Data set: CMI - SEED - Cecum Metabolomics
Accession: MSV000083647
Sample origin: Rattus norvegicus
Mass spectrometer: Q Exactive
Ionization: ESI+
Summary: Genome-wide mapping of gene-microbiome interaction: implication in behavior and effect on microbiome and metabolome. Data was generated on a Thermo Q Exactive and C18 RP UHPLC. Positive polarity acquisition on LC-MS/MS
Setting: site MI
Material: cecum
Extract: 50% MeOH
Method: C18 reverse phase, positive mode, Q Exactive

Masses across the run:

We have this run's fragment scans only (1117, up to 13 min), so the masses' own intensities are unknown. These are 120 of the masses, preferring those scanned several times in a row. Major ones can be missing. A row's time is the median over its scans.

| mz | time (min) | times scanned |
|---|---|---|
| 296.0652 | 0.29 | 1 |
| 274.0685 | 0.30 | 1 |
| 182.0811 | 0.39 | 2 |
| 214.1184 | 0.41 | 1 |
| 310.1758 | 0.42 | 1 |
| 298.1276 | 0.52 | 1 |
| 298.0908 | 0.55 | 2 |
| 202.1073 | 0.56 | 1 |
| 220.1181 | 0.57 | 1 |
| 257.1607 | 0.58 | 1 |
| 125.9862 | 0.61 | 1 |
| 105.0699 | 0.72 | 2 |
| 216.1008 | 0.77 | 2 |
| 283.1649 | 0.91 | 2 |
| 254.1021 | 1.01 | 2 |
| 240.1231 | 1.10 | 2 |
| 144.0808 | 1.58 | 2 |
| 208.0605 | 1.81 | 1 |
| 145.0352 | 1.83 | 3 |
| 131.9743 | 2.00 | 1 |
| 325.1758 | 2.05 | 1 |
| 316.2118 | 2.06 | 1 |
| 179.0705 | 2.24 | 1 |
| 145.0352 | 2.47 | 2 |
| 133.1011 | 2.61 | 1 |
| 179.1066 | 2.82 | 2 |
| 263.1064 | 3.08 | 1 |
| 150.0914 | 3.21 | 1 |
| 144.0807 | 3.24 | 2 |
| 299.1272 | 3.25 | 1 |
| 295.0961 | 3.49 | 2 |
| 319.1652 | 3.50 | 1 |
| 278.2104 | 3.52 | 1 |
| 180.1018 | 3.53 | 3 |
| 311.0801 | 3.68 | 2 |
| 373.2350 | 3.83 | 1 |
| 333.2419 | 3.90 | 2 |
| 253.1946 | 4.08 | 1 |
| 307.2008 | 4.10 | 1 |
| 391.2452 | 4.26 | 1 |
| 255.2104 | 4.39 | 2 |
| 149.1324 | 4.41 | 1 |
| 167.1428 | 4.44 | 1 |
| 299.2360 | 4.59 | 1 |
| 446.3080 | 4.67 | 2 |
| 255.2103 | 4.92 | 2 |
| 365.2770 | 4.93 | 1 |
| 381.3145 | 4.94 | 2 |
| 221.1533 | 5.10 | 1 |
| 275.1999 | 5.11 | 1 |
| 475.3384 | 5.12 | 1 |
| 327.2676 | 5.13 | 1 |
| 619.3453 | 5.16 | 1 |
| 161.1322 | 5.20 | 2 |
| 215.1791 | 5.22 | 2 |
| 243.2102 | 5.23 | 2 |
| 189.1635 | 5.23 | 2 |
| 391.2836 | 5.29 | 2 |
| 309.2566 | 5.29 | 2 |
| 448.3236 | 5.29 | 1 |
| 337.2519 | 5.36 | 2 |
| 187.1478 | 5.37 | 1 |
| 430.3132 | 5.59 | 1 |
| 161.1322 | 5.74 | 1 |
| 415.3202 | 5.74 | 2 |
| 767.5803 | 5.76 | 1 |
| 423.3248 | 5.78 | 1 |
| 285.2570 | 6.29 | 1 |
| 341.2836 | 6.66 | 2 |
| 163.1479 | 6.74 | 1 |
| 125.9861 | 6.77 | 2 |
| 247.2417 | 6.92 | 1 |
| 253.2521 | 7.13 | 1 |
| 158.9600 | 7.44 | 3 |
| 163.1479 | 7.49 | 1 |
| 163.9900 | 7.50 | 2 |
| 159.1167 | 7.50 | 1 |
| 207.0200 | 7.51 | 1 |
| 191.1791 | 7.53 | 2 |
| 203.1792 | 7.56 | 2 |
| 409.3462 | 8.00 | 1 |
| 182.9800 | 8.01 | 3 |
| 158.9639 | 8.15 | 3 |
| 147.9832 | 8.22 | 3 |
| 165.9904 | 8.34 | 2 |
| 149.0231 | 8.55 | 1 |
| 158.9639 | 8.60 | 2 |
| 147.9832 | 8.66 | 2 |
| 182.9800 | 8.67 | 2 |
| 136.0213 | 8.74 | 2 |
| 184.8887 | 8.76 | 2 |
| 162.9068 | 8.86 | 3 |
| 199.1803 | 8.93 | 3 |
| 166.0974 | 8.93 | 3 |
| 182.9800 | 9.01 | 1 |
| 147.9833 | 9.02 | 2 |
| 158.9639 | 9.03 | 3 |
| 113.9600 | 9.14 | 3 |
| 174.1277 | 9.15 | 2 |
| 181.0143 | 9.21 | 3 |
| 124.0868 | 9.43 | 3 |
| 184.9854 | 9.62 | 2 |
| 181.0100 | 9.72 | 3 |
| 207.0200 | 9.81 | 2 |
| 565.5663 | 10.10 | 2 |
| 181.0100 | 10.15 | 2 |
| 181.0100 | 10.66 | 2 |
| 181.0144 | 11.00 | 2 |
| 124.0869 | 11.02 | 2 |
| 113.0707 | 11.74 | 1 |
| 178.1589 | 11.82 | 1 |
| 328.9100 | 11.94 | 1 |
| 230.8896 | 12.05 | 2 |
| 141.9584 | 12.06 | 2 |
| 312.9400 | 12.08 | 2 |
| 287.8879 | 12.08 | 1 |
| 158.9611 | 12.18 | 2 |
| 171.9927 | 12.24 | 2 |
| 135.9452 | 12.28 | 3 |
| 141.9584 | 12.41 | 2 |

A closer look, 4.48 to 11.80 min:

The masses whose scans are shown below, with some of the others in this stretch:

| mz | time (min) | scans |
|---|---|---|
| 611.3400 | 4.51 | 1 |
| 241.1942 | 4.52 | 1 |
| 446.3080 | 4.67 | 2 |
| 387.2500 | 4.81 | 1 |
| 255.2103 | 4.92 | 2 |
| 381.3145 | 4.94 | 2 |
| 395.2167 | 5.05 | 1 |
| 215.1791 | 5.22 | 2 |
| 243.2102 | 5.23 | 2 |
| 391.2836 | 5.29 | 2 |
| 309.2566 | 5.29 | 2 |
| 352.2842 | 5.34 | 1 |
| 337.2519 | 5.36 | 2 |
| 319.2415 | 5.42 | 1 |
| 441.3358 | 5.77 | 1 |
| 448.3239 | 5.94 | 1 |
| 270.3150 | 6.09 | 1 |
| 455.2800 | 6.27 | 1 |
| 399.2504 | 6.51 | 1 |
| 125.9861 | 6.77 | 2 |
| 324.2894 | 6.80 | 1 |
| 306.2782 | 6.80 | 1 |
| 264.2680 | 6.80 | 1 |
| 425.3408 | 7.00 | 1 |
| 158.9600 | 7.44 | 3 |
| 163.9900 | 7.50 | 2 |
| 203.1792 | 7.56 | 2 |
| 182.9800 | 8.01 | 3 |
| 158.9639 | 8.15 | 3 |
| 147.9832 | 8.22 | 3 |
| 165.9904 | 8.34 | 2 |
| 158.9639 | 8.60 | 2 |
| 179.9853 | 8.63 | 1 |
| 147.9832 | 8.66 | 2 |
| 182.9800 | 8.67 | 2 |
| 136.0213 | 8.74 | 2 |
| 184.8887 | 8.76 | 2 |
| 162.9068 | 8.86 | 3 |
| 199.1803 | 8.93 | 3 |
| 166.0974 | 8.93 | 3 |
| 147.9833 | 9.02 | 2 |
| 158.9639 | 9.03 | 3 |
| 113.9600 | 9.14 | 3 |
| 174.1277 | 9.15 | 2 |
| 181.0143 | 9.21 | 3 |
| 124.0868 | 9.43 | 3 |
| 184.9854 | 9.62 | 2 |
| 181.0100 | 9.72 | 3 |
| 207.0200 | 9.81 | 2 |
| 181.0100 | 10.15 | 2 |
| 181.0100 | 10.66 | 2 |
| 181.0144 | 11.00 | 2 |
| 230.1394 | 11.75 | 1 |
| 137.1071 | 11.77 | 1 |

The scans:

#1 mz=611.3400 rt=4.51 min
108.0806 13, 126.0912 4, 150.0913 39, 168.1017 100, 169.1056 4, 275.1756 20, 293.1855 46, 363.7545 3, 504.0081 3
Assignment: Ion formula probably C33H47N4O7+. A better scan would help confirm this.
Fragment ions:
  108.0806 = C7H10N+
  126.0912 = C7H12NO+
  150.0913 = C9H12NO+
  168.1017 = C9H14NO2+
  275.1756 = C16H23N2O2+
  293.1855 = C16H25N2O3+

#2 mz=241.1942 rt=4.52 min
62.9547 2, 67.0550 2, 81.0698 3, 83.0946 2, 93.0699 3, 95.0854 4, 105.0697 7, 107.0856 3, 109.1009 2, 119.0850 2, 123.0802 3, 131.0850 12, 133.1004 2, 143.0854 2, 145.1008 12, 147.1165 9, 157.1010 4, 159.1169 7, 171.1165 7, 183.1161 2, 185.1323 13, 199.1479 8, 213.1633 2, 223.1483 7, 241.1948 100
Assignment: Likely formula C18H28O2 ([M+H-2H2O]+, ion C18H25+).
Fragment ions:
  67.0550 = C5H7+
  81.0698 = C6H9+
  93.0699 = C7H9+
  95.0854 = C7H11+
  105.0697 = C8H9+
  107.0856 = C8H11+
  109.1009 = C8H13+
  119.0850 = C9H11+
  131.0850 = C10H11+
  133.1004 = C10H13+
  143.0854 = C11H11+ (C7H14 lost)
  145.1008 = C11H13+ (C7H12 lost)
  147.1165 = C11H15+ (C7H10 lost)
  157.1010 = C12H13+ (C6H12 lost)
  159.1169 = C12H15+ (C6H10 lost)
  171.1165 = C13H15+ (C5H10 lost)
  183.1161 = C14H15+ (C4H10 lost)
  185.1323 = C14H17+ (C4H8 lost)
  199.1479 = C15H19+ (C3H6 lost)
  213.1633 = C16H21+ (C2H4 lost)
  241.1948 = C18H25+ (precursor)
Ranked candidates:
  19 norandrosterone, CC12CCC3C4CCC(O)CC4CCC3C1CCC2=O as [M+H-2H2O]+ 0.26
  CC1=C2CCC3C4=C(CCC3C2CC1)CC(O)CC4 as [M+H-H2O]+ 0.08
  CC12CCC3C4=C(CCCC4)CCC3C1CCC2=O as [M+H-H2O]+ 0.03
  other 0.63

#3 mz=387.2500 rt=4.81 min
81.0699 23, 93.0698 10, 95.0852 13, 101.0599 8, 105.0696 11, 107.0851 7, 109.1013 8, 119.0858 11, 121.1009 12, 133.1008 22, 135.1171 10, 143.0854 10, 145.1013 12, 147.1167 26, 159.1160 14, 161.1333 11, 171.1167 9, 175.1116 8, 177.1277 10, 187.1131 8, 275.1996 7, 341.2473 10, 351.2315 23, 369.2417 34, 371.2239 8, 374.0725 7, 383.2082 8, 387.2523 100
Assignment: Likely formula C22H36O4 ([M+Na]+, ion C22H36NaO4+).
Fragment ions:
  81.0699 = C6H9+
  93.0698 = C7H9+
  95.0852 = C7H11+
  101.0599 = C5H9O2+
  105.0696 = C8H9+
  107.0851 = C8H11+
  109.1013 = C8H13+
  119.0858 = C9H11+
  121.1009 = C9H13+
  133.1008 = C10H13+
  135.1171 = C10H15+
  143.0854 = C11H11+
  145.1013 = C11H13+
  147.1167 = C11H15+
  159.1160 = C12H15+
  161.1333 = C12H17+
  171.1167 = C13H15+
  175.1116 = C12H15O+
  177.1277 = C12H17O+
  275.1996 = C18H27O2+
  387.2523 = C22H36NaO4+ (precursor)

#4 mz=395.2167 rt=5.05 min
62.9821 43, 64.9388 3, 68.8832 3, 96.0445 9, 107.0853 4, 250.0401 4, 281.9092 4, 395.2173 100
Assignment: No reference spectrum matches. Formula: undetermined. Small ions: 107.0853 C8H11+, 96.0445 C5H6NO+.

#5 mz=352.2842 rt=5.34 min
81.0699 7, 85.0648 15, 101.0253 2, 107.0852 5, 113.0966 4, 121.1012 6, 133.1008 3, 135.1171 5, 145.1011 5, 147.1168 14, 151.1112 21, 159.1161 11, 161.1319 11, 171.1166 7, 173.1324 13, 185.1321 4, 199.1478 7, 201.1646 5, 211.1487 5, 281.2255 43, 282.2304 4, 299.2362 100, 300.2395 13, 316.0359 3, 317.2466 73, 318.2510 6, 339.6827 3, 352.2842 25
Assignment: Composition C21H38NO3+; not identified further. Likely class: Steroids and steroid derivatives.
Fragment ions:
  81.0699 = C6H9+
  85.0648 = C5H9O+
  107.0852 = C8H11+
  121.1012 = C9H13+
  135.1171 = C10H15+
  145.1011 = C11H13+
  147.1168 = C11H15+
  151.1112 = C10H15O+
  159.1161 = C12H15+
  161.1319 = C12H17+
  171.1166 = C13H15+
  173.1324 = C13H17+
  281.2255 = C21H29+
  299.2362 = C21H31O+ (2 H2O + NH3 lost)
  317.2466 = C21H33O2+ (H2O + NH3 lost)
  352.2842 = C21H38NO3+ (precursor)
Ranked candidates for C21H34O3 [M+NH4]+:
  CC(=O)C1CCC2C3CC(O)C4CC(O)CCC4(C)C3CCC12C 0.43
  5alpha-pregnan-3alpha,11beta-diol-20-one, CC(=O)C1CCC2C3CCC4CC(O)CCC4(C)C3C(O)CC12C 0.23
  3alpha,12alpha-Dihydroxy-5beta-pregnan-20-one, CC(=O)C1CCC2C3CCC4CC(O)CCC4(C)C3CC(O)C12C 0.05
  3beta,14beta-dihydroxy-5beta-pregnane-20-one, CC(=O)C1CCC2(O)C3CCC4CC(O)CCC4(C)C3CCC12C 0.03
  CC(=O)C1CCC2C3C(O)CC4CC(O)CCC4(C)C3CCC12C 0.03
  other 0.23

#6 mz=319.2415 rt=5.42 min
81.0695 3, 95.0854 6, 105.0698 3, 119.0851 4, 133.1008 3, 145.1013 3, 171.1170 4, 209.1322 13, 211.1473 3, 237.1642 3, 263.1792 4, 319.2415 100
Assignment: Composition C24H31+; not identified further.
Fragment ions:
  81.0695 = C6H9+
  95.0854 = C7H11+
  105.0698 = C8H9+
  119.0851 = C9H11+
  133.1008 = C10H13+
  145.1013 = C11H13+
  171.1170 = C13H15+
  209.1322 = C16H17+
  211.1473 = C16H19+
  237.1642 = C18H21+ (C6H10 lost)
  263.1792 = C20H23+ (C4H8 lost)
  319.2415 = C24H31+ (precursor)

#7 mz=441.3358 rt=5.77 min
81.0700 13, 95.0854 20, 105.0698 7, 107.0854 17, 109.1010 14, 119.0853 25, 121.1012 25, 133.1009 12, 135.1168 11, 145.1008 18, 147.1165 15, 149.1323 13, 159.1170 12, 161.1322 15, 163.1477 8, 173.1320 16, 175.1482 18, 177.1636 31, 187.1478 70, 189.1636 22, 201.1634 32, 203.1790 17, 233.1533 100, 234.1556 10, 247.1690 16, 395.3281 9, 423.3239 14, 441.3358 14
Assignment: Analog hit: 3-Hydroxy-11-ursen-28,13-olide | CC1CCC23CCC4(C)C5(C)CCC6C(C)(C)C(O)CCC6(C)C5C=CC4(OC2=O)C3C1C | [M+H]+ | delta -14.0157 | -CH2. 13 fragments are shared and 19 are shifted. Likely C29H44O3, observed as [M+H]+. The link is tentative.
Fragment ions:
  81.0700 = C6H9+
  95.0854 = C7H11+
  105.0698 = C8H9+
  107.0854 = C8H11+
  109.1010 = C8H13+
  119.0853 = C9H11+
  121.1012 = C9H13+
  133.1009 = C10H13+
  135.1168 = C10H15+
  145.1008 = C11H13+
  147.1165 = C11H15+
  149.1323 = C11H17+
  159.1170 = C12H15+
  161.1322 = C12H17+
  163.1477 = C12H19+
  173.1320 = C13H17+
  175.1482 = C13H19+
  177.1636 = C13H21+
  187.1478 = C14H19+
  189.1636 = C14H21+
  201.1634 = C15H21+
  203.1790 = C15H23+
  233.1533 = C15H21O2+
  247.1690 = C16H23O2+
  423.3239 = C29H43O2+ (H2O lost)
  441.3358 = C29H45O3+ (precursor)

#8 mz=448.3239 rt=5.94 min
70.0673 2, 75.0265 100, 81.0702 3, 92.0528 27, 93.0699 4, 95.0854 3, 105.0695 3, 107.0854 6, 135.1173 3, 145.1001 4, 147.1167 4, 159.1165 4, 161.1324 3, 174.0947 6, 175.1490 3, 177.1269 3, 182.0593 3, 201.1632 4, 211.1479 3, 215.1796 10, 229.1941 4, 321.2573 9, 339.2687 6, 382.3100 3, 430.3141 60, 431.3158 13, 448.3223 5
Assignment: Ion formula probably C27H46NO2S+.
Fragment ions:
  75.0265 = C3H7S+
  92.0528 = C3H10NS+
  107.0854 = C8H11+
  145.1001 = C11H13+
  174.0947 = C8H16NOS+
  201.1632 = C15H21+
  215.1796 = C16H23+
  321.2573 = C24H33+
  339.2687 = C24H35O+
  430.3141 = C27H44NOS+ (H2O lost)
  448.3223 = C27H46NO2S+ (precursor)

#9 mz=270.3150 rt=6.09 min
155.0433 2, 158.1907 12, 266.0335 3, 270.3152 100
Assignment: Composition C18H40N+; not identified further. Likely class: Organonitrogen compounds.
Fragment ions:
  158.1907 = C10H24N+
  270.3152 = C18H40N+ (precursor)

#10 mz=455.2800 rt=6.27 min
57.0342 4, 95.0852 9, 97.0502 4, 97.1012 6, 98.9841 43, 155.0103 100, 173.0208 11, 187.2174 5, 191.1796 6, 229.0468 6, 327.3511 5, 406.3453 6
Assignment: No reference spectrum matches. Formula: undetermined. Small ions: 97.1012 C7H13+, 95.0852 C7H11+.

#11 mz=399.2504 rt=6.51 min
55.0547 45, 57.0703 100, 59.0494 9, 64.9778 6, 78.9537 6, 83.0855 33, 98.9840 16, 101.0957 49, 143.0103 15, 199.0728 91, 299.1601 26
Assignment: Composition C18H40O7P+; not identified further. Likely class: Organic phosphoric acids and derivatives.
Fragment ions:
  55.0547 = C4H7+
  57.0703 = C4H9+
  59.0494 = C3H7O+
  83.0855 = C6H11+
  98.9840 = H4O4P+
  101.0957 = C6H13O+
  143.0103 = C2H8O5P+
  199.0728 = C6H16O5P+

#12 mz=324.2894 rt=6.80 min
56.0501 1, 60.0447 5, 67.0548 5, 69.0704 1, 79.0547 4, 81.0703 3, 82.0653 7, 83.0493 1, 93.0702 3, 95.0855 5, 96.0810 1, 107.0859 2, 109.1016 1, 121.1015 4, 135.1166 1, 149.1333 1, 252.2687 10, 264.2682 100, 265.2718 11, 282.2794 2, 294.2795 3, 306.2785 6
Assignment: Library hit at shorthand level: Cer 18:1;O2/2:0 | C20H39NO3 | [M+H-H2O]+. Double-bond positions are not determined. Class: ceramide.
Fragment ions:
  56.0501 = C3H6N+
  60.0447 = C2H6NO+
  67.0548 = C5H7+
  69.0704 = C5H9+
  79.0547 = C6H7+
  81.0703 = C6H9+
  93.0702 = C7H9+
  95.0855 = C7H11+
  107.0859 = C8H11+
  109.1016 = C8H13+
  121.1015 = C9H13+
  135.1166 = C10H15+
  149.1333 = C11H17+
  252.2687 = C17H34N+ (C3H4O2 lost)
  264.2682 = C18H34N+ (C2H4O2 lost)
  282.2794 = C18H36NO+ (C2H2O lost)
  294.2795 = C19H36NO+ (CH2O lost)
  306.2785 = C20H36NO+ (H2O lost)

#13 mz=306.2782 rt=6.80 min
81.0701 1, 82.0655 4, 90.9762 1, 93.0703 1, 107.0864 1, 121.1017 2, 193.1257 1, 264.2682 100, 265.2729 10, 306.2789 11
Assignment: Comes out with scan 12, and the two masses fit one molecule, C20H39NO3, as [M+H-H2O]+ there and [M+H-2H2O]+ here. That would make the ion C20H36NO+.
Fragment ions:
  264.2682 = C18H34N+ (C2H2O lost)
  306.2789 = C20H36NO+ (precursor)

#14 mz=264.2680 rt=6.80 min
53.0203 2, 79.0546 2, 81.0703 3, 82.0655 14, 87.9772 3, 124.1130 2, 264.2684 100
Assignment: Composition C18H34N+; not identified further.
Fragment ions:
  79.0546 = C6H7+
  81.0703 = C6H9+
  82.0655 = C5H8N+
  264.2684 = C18H34N+ (precursor)

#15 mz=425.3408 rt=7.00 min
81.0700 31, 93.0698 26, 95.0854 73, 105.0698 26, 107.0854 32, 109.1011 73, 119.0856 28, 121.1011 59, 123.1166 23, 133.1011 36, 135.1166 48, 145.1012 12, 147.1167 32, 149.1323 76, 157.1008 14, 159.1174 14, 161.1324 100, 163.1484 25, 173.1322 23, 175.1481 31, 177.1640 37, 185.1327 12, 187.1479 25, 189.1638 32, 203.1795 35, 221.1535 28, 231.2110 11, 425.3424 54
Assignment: Composition C29H45O2+; not identified further.
Fragment ions:
  81.0700 = C6H9+
  93.0698 = C7H9+
  95.0854 = C7H11+
  105.0698 = C8H9+
  107.0854 = C8H11+
  109.1011 = C8H13+
  119.0856 = C9H11+
  121.1011 = C9H13+
  123.1166 = C9H15+
  133.1011 = C10H13+
  135.1166 = C10H15+
  145.1012 = C11H13+
  147.1167 = C11H15+
  149.1323 = C11H17+
  157.1008 = C12H13+
  159.1174 = C12H15+
  161.1324 = C12H17+
  163.1484 = C12H19+
  173.1322 = C13H17+
  175.1481 = C13H19+
  177.1640 = C13H21+
  185.1327 = C14H17+
  187.1479 = C14H19+
  189.1638 = C14H21+
  203.1795 = C15H23+
  221.1535 = C14H21O2+
  231.2110 = C17H27+
  425.3424 = C29H45O2+ (precursor)

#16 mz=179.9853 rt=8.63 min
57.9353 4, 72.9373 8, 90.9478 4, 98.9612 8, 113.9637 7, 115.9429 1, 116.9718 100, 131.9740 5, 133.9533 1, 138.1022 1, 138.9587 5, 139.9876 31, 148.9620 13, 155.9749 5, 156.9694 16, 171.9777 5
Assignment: Likely iron adduct ion: FeC5H6N3O+.

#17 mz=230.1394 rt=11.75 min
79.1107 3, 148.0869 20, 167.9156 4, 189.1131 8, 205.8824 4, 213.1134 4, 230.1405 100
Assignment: Composition C12H16N5+; not identified further.
Fragment ions:
  148.0869 = C8H10N3+ (C4H6N2 lost)
  189.1131 = C10H13N4+ (C2H3N lost)
  213.1134 = C12H13N4+ (NH3 lost)
  230.1405 = C12H16N5+ (precursor)

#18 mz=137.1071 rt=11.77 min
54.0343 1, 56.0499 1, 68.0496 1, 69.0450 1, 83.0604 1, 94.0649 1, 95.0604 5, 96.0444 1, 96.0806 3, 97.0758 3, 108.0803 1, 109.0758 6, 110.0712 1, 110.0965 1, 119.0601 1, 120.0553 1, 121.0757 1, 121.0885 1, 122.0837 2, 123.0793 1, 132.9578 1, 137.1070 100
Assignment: Composition C8H13N2+; not identified further. Likely class: Diazines.
Fragment ions:
  54.0343 = C3H4N+ (C5H9N lost)
  56.0499 = C3H6N+ (C5H7N lost)
  68.0496 = C4H6N+ (C4H7N lost)
  69.0450 = C3H5N2+ (C5H8 lost)
  83.0604 = C4H7N2+ (C4H6 lost)
  94.0649 = C6H8N+ (C2H5N lost)
  95.0604 = C5H7N2+ (C3H6 lost)
  96.0806 = C6H10N+ (C2H3N lost)
  97.0758 = C5H9N2+ (C3H4 lost)
  108.0803 = C7H10N+ (CH3N lost)
  109.0758 = C6H9N2+ (C2H4 lost)
  110.0965 = C7H12N+ (HCN lost)
  121.0757 = C7H9N2+ (CH4 lost)
  121.0885 = C8H11N+•
  122.0837 = C7H10N2+•
  137.1070 = C8H13N2+ (precursor)

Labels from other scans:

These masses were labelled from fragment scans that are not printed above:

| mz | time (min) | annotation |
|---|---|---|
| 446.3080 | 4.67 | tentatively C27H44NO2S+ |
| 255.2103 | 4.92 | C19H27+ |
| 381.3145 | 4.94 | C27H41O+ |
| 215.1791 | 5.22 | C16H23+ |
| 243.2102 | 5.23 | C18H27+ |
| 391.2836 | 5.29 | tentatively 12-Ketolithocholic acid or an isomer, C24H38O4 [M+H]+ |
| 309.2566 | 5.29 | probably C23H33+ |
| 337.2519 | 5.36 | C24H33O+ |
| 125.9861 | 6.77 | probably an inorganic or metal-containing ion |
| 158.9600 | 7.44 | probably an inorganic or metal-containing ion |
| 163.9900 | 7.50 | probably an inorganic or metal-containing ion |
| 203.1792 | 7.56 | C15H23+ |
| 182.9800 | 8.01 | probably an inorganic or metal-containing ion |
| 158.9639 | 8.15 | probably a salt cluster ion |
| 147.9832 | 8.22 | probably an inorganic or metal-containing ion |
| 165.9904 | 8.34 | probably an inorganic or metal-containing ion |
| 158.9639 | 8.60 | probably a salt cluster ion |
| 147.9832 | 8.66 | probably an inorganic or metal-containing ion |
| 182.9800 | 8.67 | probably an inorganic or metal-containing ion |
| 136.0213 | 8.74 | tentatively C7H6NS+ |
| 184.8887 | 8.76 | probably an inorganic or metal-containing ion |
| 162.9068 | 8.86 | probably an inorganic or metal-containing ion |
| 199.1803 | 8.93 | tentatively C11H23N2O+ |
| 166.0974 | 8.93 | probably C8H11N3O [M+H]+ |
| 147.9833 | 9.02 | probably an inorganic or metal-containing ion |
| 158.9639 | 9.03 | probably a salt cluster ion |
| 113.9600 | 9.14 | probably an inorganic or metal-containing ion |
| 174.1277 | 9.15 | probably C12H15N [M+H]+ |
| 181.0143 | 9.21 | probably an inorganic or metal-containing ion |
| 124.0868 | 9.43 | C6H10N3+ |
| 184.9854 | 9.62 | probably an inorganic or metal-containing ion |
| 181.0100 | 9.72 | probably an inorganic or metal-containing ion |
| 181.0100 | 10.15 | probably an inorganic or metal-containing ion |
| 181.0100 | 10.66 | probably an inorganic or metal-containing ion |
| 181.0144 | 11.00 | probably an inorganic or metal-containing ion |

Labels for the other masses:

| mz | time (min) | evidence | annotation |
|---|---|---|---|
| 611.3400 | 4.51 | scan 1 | tentatively C33H47N4O7+ |
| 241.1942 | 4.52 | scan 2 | probably C18H28O2 [M+H-2H2O]+ |
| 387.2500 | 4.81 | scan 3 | probably C22H36O4 [M+Na]+ |
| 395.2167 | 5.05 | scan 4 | unlabelled |
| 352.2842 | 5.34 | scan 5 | C21H38NO3+ |
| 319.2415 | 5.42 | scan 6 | C24H31+ |
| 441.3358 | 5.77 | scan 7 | probably C29H44O3 [M+H]+ |
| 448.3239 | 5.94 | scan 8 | tentatively C27H46NO2S+ |
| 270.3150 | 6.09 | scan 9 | C18H40N+ |
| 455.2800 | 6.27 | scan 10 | unlabelled |
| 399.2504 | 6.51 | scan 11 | C18H40O7P+ |
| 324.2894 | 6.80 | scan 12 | putatively Cer 18:1;O2/2:0, C20H39NO3 [M+H-H2O]+ |
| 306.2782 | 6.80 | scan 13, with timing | probably [M+H-2H2O]+ of the molecule that gives 324.2894 (putatively Cer 18:1;O2/2:0) |
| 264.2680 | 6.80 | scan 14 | C18H34N+ |
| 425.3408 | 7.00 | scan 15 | C29H45O2+ |
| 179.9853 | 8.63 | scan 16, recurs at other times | probably an iron adduct ion (perhaps background, or a peak's tail) |
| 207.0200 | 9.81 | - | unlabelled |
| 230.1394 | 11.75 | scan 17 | C12H16N5+ |
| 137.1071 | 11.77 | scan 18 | C8H13N2+ |

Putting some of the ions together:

- At 6.80 min, 2 masses probably come from one molecule, putatively Cer 18:1;O2/2:0 (C20H39NO3): 324.2894 [M+H-H2O]+ and 306.2782 [M+H-2H2O]+.